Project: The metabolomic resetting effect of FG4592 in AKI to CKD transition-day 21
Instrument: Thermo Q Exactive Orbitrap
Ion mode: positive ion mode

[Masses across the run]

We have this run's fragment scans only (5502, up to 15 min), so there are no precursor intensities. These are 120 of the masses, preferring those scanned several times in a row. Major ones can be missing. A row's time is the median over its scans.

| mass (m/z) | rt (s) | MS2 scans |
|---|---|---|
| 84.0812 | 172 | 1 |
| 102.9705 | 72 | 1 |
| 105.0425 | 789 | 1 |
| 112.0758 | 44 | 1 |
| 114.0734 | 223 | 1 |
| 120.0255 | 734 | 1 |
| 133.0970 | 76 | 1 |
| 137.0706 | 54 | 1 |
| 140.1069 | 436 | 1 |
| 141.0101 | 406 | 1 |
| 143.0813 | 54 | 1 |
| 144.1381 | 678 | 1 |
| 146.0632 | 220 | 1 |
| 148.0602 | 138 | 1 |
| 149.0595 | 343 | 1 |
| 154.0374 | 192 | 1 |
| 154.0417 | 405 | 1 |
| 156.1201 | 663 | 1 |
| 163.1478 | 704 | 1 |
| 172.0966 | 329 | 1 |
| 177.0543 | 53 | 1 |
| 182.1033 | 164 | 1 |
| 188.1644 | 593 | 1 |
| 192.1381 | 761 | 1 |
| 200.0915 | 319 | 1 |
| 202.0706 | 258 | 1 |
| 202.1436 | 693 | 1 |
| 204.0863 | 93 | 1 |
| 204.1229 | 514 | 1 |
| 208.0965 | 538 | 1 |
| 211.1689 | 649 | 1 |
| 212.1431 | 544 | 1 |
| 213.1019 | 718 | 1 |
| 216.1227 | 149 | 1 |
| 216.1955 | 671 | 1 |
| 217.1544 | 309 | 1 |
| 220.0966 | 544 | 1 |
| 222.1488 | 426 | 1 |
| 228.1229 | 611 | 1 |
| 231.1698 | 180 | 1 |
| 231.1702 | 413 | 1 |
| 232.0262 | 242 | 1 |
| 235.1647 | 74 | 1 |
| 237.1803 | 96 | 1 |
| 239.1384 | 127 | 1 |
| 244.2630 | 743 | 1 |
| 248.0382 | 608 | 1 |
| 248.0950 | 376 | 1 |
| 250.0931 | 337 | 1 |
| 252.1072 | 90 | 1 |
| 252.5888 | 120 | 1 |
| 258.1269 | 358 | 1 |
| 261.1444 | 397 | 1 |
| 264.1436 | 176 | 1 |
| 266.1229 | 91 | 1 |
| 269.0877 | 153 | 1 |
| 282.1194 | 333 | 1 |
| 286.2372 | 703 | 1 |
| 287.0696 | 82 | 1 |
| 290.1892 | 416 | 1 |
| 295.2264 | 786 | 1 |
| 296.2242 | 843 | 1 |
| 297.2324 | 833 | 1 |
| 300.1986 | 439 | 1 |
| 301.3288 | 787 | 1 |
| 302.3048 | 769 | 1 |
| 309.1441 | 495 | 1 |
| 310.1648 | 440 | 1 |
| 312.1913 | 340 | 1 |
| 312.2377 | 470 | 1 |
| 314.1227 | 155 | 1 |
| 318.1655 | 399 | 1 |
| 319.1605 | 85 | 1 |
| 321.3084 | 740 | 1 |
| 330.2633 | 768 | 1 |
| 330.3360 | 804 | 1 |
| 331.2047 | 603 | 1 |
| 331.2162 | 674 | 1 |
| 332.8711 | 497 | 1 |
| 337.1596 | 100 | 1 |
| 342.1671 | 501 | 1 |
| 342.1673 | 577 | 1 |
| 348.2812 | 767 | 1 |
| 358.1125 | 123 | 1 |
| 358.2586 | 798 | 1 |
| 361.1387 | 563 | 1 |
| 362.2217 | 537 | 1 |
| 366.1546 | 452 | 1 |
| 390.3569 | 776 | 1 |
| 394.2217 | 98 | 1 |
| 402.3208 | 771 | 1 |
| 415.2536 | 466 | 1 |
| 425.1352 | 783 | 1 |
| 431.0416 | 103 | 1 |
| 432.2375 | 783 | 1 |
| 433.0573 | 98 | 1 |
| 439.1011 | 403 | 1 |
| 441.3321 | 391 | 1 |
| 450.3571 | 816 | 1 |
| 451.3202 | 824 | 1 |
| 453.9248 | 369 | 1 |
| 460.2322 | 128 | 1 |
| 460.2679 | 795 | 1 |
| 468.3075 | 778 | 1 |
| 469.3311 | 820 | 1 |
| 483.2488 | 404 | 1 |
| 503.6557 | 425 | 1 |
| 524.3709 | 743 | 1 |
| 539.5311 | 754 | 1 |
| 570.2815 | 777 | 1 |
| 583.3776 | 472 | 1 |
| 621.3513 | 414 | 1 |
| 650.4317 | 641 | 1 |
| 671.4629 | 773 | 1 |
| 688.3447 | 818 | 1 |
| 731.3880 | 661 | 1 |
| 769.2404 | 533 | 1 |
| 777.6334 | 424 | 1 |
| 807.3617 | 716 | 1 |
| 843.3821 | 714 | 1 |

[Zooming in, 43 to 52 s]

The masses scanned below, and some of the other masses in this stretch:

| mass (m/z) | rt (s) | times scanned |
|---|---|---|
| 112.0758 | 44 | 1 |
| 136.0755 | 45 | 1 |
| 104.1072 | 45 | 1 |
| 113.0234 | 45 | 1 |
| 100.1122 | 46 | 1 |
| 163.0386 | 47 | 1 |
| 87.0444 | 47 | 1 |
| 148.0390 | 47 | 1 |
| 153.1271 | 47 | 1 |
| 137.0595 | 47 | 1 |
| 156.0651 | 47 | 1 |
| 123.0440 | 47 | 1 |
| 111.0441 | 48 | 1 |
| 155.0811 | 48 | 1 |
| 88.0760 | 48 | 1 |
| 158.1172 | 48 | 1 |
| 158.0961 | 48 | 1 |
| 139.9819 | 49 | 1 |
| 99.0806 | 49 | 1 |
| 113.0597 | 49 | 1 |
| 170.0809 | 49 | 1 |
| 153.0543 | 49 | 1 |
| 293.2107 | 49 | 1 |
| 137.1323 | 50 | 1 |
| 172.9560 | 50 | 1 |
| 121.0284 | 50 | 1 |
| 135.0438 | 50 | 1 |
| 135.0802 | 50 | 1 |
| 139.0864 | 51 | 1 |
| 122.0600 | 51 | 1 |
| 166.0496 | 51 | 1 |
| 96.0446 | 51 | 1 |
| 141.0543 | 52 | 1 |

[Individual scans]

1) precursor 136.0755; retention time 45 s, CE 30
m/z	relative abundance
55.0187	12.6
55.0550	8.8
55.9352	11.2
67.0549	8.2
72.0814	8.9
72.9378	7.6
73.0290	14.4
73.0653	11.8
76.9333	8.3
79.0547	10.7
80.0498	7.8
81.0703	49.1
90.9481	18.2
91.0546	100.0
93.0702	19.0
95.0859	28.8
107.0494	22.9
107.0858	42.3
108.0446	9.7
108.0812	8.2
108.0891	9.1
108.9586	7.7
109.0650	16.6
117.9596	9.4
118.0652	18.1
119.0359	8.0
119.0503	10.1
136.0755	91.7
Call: The ion is C8H10NO+. Estimated probability 0.99.
Peak assignments:
- 55.0187 = C3H3O+ (C5H7N lost)
- 55.0550 = C4H7+ (C4H3NO lost)
- 67.0549 = C5H7+ (C3H3NO lost)
- 79.0547 = C6H7+ (C2H3NO lost)
- 80.0498 = C5H6N+ (C3H4O lost)
- 81.0703 = C6H9+ (C2HNO lost)
- 91.0546 = C7H7+ (CH3NO lost)
- 93.0702 = C7H9+ (HNCO lost)
- 107.0494 = C7H7O+ (CH3N lost)
- 108.0446 = C6H6NO+ (C2H4 lost)
- 108.0812 = C7H10N+ (CO lost)
- 109.0650 = C7H9O+ (HCN lost)
- 118.0652 = C8H8N+ (H2O lost)
- 119.0503 = C8H7O+ (NH3 lost)
- 136.0755 = precursor

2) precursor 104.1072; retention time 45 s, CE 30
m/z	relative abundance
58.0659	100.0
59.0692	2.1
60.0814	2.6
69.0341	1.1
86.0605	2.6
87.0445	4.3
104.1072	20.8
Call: The ion is C5H14NO+. Estimated probability 1.00. Class: Organonitrogen compounds.
Peak assignments:
- 58.0659 = C3H8N+ (C2H6O lost)
- 104.1072 = precursor

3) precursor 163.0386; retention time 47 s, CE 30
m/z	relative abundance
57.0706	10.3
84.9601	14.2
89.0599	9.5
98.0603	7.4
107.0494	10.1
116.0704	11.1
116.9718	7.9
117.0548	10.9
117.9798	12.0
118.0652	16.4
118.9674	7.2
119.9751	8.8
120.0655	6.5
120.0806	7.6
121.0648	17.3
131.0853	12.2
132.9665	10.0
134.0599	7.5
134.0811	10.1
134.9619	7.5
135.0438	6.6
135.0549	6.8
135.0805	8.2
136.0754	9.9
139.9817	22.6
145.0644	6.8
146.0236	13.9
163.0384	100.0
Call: Low-mass fragments fit 116.0704 C5H10NO2+, 107.0494 C7H7O+, 98.0603 C5H8NO+, 89.0599 C4H9O2+. The spectrum may be mixed.

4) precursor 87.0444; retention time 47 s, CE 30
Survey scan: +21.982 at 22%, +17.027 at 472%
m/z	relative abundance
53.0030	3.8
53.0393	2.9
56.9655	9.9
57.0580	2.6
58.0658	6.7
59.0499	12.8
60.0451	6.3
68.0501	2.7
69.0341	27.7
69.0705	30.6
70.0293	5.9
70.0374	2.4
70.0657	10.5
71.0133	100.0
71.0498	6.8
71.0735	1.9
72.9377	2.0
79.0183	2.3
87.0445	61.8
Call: Mass differences fit H2O to 69.0341, CO to 59.0499. Low-mass fragments fit 71.0498 C4H7O+, 71.0133 C3H3O2+, 69.0341 C4H5O+, 59.0499 C3H7O+.

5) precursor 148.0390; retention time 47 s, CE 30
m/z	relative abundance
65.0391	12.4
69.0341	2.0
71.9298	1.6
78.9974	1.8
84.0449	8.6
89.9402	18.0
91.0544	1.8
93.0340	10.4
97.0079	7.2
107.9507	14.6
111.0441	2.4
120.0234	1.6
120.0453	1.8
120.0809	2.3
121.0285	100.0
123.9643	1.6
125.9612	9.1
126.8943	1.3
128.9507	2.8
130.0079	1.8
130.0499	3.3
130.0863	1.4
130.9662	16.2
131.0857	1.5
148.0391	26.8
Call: The ion is C8H6NO2+. Estimated probability 0.98.
Peak assignments:
- 65.0391 = C5H5+ (C3HNO2 lost)
- 93.0340 = C6H5O+ (C2HNO lost)
- 121.0285 = C7H5O2+ (HCN lost)
- 148.0391 = precursor

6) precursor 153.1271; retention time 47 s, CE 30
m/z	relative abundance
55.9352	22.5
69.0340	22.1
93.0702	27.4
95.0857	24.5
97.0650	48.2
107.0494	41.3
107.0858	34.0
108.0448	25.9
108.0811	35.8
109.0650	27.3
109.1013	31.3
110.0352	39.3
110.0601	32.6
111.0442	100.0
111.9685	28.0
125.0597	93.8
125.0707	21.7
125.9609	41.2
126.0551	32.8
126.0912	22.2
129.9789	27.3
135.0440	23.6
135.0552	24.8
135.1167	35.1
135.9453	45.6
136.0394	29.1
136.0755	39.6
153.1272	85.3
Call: The ion is C10H17O+. The spectrum may be mixed.

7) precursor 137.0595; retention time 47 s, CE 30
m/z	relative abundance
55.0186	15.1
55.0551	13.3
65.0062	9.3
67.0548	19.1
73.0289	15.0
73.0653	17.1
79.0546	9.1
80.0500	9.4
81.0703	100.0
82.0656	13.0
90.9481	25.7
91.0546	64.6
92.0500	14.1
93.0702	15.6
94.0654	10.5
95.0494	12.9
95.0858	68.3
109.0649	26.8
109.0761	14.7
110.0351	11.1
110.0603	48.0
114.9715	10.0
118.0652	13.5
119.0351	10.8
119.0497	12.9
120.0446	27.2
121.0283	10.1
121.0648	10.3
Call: C8H9O2+; most likely C8H8O2 as [M+H]+. No structure assigned. Estimated probability 0.75. The spectrum may be mixed.
Chance of each structure for C8H8O2 [M+H]+:
- Phenylacetic acid, O=C(O)Cc1ccccc1 15%
- none of these 85%
Peak assignments:
- 55.0186 = C3H3O+ (C5H6O lost)
- 55.0551 = C4H7+ (C4H2O2 lost)
- 67.0548 = C5H7+ (C3H2O2 lost)
- 73.0289 = C3H5O2+ (C5H4 lost)
- 79.0546 = C6H7+ (C2H2O2 lost)
- 81.0703 = C6H9+ (C2O2 lost)
- 91.0546 = C7H7+ (CH2O2 lost)
- 93.0702 = C7H9+ (CO2 lost)
- 95.0494 = C6H7O+ (C2H2O lost)
- 109.0649 = C7H9O+ (CO lost)
- 119.0497 = C8H7O+ (H2O lost)
- 121.0283 = C7H5O2+ (CH4 lost)

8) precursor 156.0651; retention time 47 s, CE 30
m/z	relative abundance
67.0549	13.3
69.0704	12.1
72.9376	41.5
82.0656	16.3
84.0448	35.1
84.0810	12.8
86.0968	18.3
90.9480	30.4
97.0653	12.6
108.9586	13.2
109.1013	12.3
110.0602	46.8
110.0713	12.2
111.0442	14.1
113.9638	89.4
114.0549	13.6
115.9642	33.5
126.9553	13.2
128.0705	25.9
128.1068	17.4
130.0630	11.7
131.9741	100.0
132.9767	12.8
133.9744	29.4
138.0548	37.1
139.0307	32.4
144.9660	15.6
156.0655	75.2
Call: Tentative composition C7H10NO3+. This ion alone may not settle the call. The spectrum may be mixed.

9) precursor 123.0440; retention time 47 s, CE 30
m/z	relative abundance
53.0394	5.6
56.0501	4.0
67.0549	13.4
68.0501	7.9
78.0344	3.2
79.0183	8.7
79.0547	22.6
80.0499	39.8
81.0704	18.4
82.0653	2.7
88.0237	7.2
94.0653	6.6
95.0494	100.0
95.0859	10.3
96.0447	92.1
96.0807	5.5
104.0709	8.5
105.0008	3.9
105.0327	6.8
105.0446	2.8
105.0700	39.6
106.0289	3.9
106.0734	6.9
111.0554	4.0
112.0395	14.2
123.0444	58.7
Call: Tentative composition C7H7O2+. The spectrum may be mixed.

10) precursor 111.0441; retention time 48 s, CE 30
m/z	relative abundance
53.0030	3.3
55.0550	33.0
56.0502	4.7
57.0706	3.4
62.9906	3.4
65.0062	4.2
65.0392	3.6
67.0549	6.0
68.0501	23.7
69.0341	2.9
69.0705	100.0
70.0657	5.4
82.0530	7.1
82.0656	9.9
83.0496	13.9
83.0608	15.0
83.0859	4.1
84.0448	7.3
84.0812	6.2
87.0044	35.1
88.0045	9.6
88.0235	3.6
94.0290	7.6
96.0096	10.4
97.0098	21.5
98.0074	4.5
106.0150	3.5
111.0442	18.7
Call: C6H7O2+; most likely C6H6O2 as [M+H]+. No structure assigned. Some main peaks are unassigned, so the spectrum may be mixed. The spectrum may be mixed.

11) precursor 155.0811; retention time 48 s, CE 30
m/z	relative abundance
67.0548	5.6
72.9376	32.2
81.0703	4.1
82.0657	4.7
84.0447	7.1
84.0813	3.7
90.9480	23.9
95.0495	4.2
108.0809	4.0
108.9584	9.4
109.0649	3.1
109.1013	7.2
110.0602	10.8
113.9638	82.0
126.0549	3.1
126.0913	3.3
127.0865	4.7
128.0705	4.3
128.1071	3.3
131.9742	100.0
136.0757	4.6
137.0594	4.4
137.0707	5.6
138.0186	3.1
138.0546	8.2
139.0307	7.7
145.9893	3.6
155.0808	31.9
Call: Tentative composition C7H11N2O2+. This ion alone may not settle the call. Some main peaks are unassigned, so the spectrum may be mixed. The spectrum may be mixed.

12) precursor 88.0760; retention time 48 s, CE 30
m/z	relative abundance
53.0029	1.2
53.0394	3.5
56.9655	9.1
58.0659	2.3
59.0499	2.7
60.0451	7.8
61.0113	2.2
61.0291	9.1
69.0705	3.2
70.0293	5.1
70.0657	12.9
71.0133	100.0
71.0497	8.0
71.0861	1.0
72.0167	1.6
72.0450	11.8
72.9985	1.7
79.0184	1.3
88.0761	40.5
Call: Tentative composition C4H10NO+. The spectrum may be mixed.

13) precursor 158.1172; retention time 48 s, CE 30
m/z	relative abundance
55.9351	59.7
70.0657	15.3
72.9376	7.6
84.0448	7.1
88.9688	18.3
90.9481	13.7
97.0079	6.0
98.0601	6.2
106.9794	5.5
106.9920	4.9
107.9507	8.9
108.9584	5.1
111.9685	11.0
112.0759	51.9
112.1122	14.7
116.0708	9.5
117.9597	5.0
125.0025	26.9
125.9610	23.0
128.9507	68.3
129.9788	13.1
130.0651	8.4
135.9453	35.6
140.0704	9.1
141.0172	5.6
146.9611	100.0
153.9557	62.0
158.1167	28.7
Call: C8H16NO2+; most likely C8H15NO2 as [M+H]+. No structure assigned. Some main peaks are unassigned, so the spectrum may be mixed. The spectrum may be mixed.

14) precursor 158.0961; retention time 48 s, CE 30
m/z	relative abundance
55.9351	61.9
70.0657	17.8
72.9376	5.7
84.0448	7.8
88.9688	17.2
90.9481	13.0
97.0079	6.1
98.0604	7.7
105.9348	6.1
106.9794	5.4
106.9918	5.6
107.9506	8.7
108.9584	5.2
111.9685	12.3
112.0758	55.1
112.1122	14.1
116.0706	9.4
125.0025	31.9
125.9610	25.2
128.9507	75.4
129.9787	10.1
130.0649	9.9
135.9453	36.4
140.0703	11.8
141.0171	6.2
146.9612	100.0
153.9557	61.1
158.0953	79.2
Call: Low-mass fragments fit 130.0649 C9H8N+, 70.0657 C4H8N+. The spectrum may be mixed.

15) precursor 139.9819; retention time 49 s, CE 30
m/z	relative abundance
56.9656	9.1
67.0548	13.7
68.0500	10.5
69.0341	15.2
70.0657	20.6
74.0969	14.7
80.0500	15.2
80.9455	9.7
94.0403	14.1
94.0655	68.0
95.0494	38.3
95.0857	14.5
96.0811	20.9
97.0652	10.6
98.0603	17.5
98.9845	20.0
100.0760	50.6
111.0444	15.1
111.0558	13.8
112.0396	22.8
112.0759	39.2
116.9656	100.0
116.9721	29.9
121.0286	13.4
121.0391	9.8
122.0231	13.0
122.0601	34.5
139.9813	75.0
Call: Unassigned. The spectrum may be mixed.

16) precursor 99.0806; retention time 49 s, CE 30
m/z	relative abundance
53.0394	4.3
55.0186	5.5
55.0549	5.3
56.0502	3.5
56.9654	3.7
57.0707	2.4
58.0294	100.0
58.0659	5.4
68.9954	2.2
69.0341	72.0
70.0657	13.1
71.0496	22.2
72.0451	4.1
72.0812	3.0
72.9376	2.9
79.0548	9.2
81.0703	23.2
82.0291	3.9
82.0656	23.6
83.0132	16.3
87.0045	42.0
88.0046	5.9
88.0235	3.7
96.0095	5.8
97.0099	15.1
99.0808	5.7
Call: Low-mass fragments fit 81.0703 C6H9+, 71.0496 C4H7O+, 70.0657 C4H8N+, 69.0341 C4H5O+, 55.0549 C4H7+, 55.0186 C3H3O+. The spectrum may be mixed.

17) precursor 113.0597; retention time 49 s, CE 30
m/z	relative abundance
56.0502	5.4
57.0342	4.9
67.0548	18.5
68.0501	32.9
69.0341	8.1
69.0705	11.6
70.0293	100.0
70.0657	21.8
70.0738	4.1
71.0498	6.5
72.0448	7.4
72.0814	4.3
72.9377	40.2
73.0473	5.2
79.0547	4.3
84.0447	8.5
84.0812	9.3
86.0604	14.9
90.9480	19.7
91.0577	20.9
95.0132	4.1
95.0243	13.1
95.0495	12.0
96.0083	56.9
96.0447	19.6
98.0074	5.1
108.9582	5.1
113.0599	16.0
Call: Low-mass fragments fit 95.0495 C6H7O+, 84.0447 C4H6NO+, 72.0448 C3H6NO+, 71.0498 C4H7O+, 70.0293 C3H4NO+, 69.0705 C5H9+, 69.0341 C4H5O+, 68.0501 C4H6N+, 67.0548 C5H7+, 56.0502 C3H6N+. The spectrum may be mixed.

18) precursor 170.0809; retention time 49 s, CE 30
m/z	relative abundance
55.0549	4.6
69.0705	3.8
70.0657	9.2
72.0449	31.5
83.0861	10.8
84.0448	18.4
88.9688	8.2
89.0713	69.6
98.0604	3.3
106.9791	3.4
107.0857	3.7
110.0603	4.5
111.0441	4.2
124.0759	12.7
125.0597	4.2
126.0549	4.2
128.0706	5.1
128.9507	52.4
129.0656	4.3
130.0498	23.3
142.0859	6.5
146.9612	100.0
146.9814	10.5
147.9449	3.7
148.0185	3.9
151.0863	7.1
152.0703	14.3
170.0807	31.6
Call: The ion is C8H12NO3+. This ion alone may not settle the call. The spectrum may be mixed.

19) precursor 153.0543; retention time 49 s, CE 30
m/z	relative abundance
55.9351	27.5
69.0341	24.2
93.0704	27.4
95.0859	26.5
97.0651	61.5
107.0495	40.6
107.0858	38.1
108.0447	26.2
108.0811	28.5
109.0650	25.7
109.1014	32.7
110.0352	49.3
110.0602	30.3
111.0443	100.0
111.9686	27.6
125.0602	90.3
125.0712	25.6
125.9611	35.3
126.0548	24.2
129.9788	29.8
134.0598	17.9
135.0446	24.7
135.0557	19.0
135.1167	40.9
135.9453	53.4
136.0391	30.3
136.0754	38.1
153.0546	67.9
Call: C8H9O3+; most likely C8H8O3 as [M+H]+. No structure assigned. The spectrum may be mixed.

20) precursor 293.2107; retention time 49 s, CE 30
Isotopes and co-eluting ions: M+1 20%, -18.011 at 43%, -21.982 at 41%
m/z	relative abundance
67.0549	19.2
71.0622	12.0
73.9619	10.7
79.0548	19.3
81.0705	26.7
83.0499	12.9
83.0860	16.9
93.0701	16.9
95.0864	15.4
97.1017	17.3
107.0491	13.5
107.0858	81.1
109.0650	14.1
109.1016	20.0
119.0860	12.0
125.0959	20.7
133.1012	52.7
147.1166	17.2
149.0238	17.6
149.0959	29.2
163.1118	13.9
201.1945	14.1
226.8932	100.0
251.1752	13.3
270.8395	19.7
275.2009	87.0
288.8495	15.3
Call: C18H29O3+; most likely C18H28O3 as [M+H]+. No structure assigned. Estimated probability 0.84.
Peak assignments:
- 67.0549 = C5H7+
- 79.0548 = C6H7+
- 81.0705 = C6H9+
- 83.0499 = C5H7O+
- 83.0860 = C6H11+
- 93.0701 = C7H9+
- 95.0864 = C7H11+
- 97.1017 = C7H13+
- 107.0491 = C7H7O+
- 107.0858 = C8H11+
- 109.0650 = C7H9O+
- 109.1016 = C8H13+
- 119.0860 = C9H11+
- 125.0959 = C8H13O+
- 133.1012 = C10H13+
- 147.1166 = C11H15+
- 149.0959 = C10H13O+
- 163.1118 = C11H15O+
- 275.2009 = C18H27O2+ (H2O lost)

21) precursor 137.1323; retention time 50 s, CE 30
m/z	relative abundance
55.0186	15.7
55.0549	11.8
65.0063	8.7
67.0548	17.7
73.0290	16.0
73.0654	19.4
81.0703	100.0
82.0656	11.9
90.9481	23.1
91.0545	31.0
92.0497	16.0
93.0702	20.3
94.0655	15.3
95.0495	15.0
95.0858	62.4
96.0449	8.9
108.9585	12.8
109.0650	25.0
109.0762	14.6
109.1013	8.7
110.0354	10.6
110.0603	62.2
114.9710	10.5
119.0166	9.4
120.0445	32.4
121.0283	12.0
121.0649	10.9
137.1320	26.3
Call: The ion is C10H17+. The spectrum may be mixed.

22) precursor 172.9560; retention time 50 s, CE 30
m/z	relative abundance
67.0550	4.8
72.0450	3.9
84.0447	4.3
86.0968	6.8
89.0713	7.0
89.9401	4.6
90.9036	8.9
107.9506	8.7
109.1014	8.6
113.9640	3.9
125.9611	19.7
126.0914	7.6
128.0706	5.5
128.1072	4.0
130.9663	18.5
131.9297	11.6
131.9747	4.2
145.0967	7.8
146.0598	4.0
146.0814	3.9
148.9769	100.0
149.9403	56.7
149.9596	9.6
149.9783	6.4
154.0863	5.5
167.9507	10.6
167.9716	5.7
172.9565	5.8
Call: Likely inorganic or metal-containing ion. Estimated probability 0.80. The spectrum may be mixed.

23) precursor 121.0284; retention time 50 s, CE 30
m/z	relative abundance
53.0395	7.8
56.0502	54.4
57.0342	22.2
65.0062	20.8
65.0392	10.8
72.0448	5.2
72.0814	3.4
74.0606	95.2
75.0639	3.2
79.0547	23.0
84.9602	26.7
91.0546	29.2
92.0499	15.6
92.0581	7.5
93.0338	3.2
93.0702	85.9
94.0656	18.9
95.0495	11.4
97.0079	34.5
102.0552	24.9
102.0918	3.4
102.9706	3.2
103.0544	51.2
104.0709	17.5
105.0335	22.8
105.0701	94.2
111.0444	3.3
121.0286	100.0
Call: Tentative composition C7H5O2+. The call may need more than this one scan. The spectrum may be mixed.

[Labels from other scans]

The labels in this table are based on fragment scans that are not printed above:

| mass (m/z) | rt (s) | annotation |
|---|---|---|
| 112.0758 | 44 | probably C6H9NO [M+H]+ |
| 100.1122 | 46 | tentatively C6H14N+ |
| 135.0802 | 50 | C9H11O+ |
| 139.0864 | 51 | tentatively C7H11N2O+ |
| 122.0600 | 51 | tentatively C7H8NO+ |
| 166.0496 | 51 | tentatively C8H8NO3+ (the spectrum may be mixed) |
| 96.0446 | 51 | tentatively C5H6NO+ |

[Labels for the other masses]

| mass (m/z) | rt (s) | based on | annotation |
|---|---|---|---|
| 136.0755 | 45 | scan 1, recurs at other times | C8H10NO+ (perhaps background, or a peak's tail) |
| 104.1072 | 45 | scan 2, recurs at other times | C5H14NO+ (perhaps background, or a peak's tail) |
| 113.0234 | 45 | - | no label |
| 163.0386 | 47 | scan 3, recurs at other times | no label (perhaps background, or a peak's tail) |
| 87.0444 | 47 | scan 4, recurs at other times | no label (perhaps background, or a peak's tail) |
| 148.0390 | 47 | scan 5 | C8H6NO2+ |
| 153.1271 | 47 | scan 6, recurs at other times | probably C10H17O+ (the spectrum may be mixed) (perhaps background, or a peak's tail) |
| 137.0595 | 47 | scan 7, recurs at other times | probably C8H8O2 [M+H]+ (the spectrum may be mixed) (perhaps background, or a peak's tail) |
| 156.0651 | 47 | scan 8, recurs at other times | tentatively C7H10NO3+ (the spectrum may be mixed) (perhaps background, or a peak's tail) |
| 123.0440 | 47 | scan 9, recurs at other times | tentatively C7H7O2+ (the spectrum may be mixed) (perhaps background, or a peak's tail) |
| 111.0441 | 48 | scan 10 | probably C6H6O2 [M+H]+ (the spectrum may be mixed) |
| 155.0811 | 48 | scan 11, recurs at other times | tentatively C7H11N2O2+ (the spectrum may be mixed) (perhaps background, or a peak's tail) |
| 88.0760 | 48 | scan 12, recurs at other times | tentatively C4H10NO+ (the spectrum may be mixed) (perhaps background, or a peak's tail) |
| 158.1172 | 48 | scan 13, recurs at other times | probably C8H15NO2 [M+H]+ (the spectrum may be mixed) (perhaps background, or a peak's tail) |
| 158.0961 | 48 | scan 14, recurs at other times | no label (perhaps background, or a peak's tail) |
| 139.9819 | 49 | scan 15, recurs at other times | no label (perhaps background, or a peak's tail) |
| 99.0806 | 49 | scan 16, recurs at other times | no label (perhaps background, or a peak's tail) |
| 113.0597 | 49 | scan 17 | no label |
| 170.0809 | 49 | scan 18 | probably C8H12NO3+ (the spectrum may be mixed) |
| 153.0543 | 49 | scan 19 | probably C8H8O3 [M+H]+ (the spectrum may be mixed) |
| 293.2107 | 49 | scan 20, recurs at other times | probably C18H28O3 [M+H]+ (perhaps background, or a peak's tail) |
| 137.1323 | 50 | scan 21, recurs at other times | probably C10H17+ (the spectrum may be mixed) (perhaps background, or a peak's tail) |
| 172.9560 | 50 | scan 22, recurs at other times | probably an inorganic or metal-containing ion (perhaps background, or a peak's tail) |
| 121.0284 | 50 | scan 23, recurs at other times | tentatively C7H5O2+ (the spectrum may be mixed) (perhaps background, or a peak's tail) |
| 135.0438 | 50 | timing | probably [M+H-H2O]+ of the molecule that gives 153.0543 (C8H8O3) |
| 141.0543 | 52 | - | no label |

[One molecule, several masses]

- At 49 s, 2 masses probably come from one molecule, C8H8O3: 153.0543 [M+H]+ and 135.0438 [M+H-H2O]+.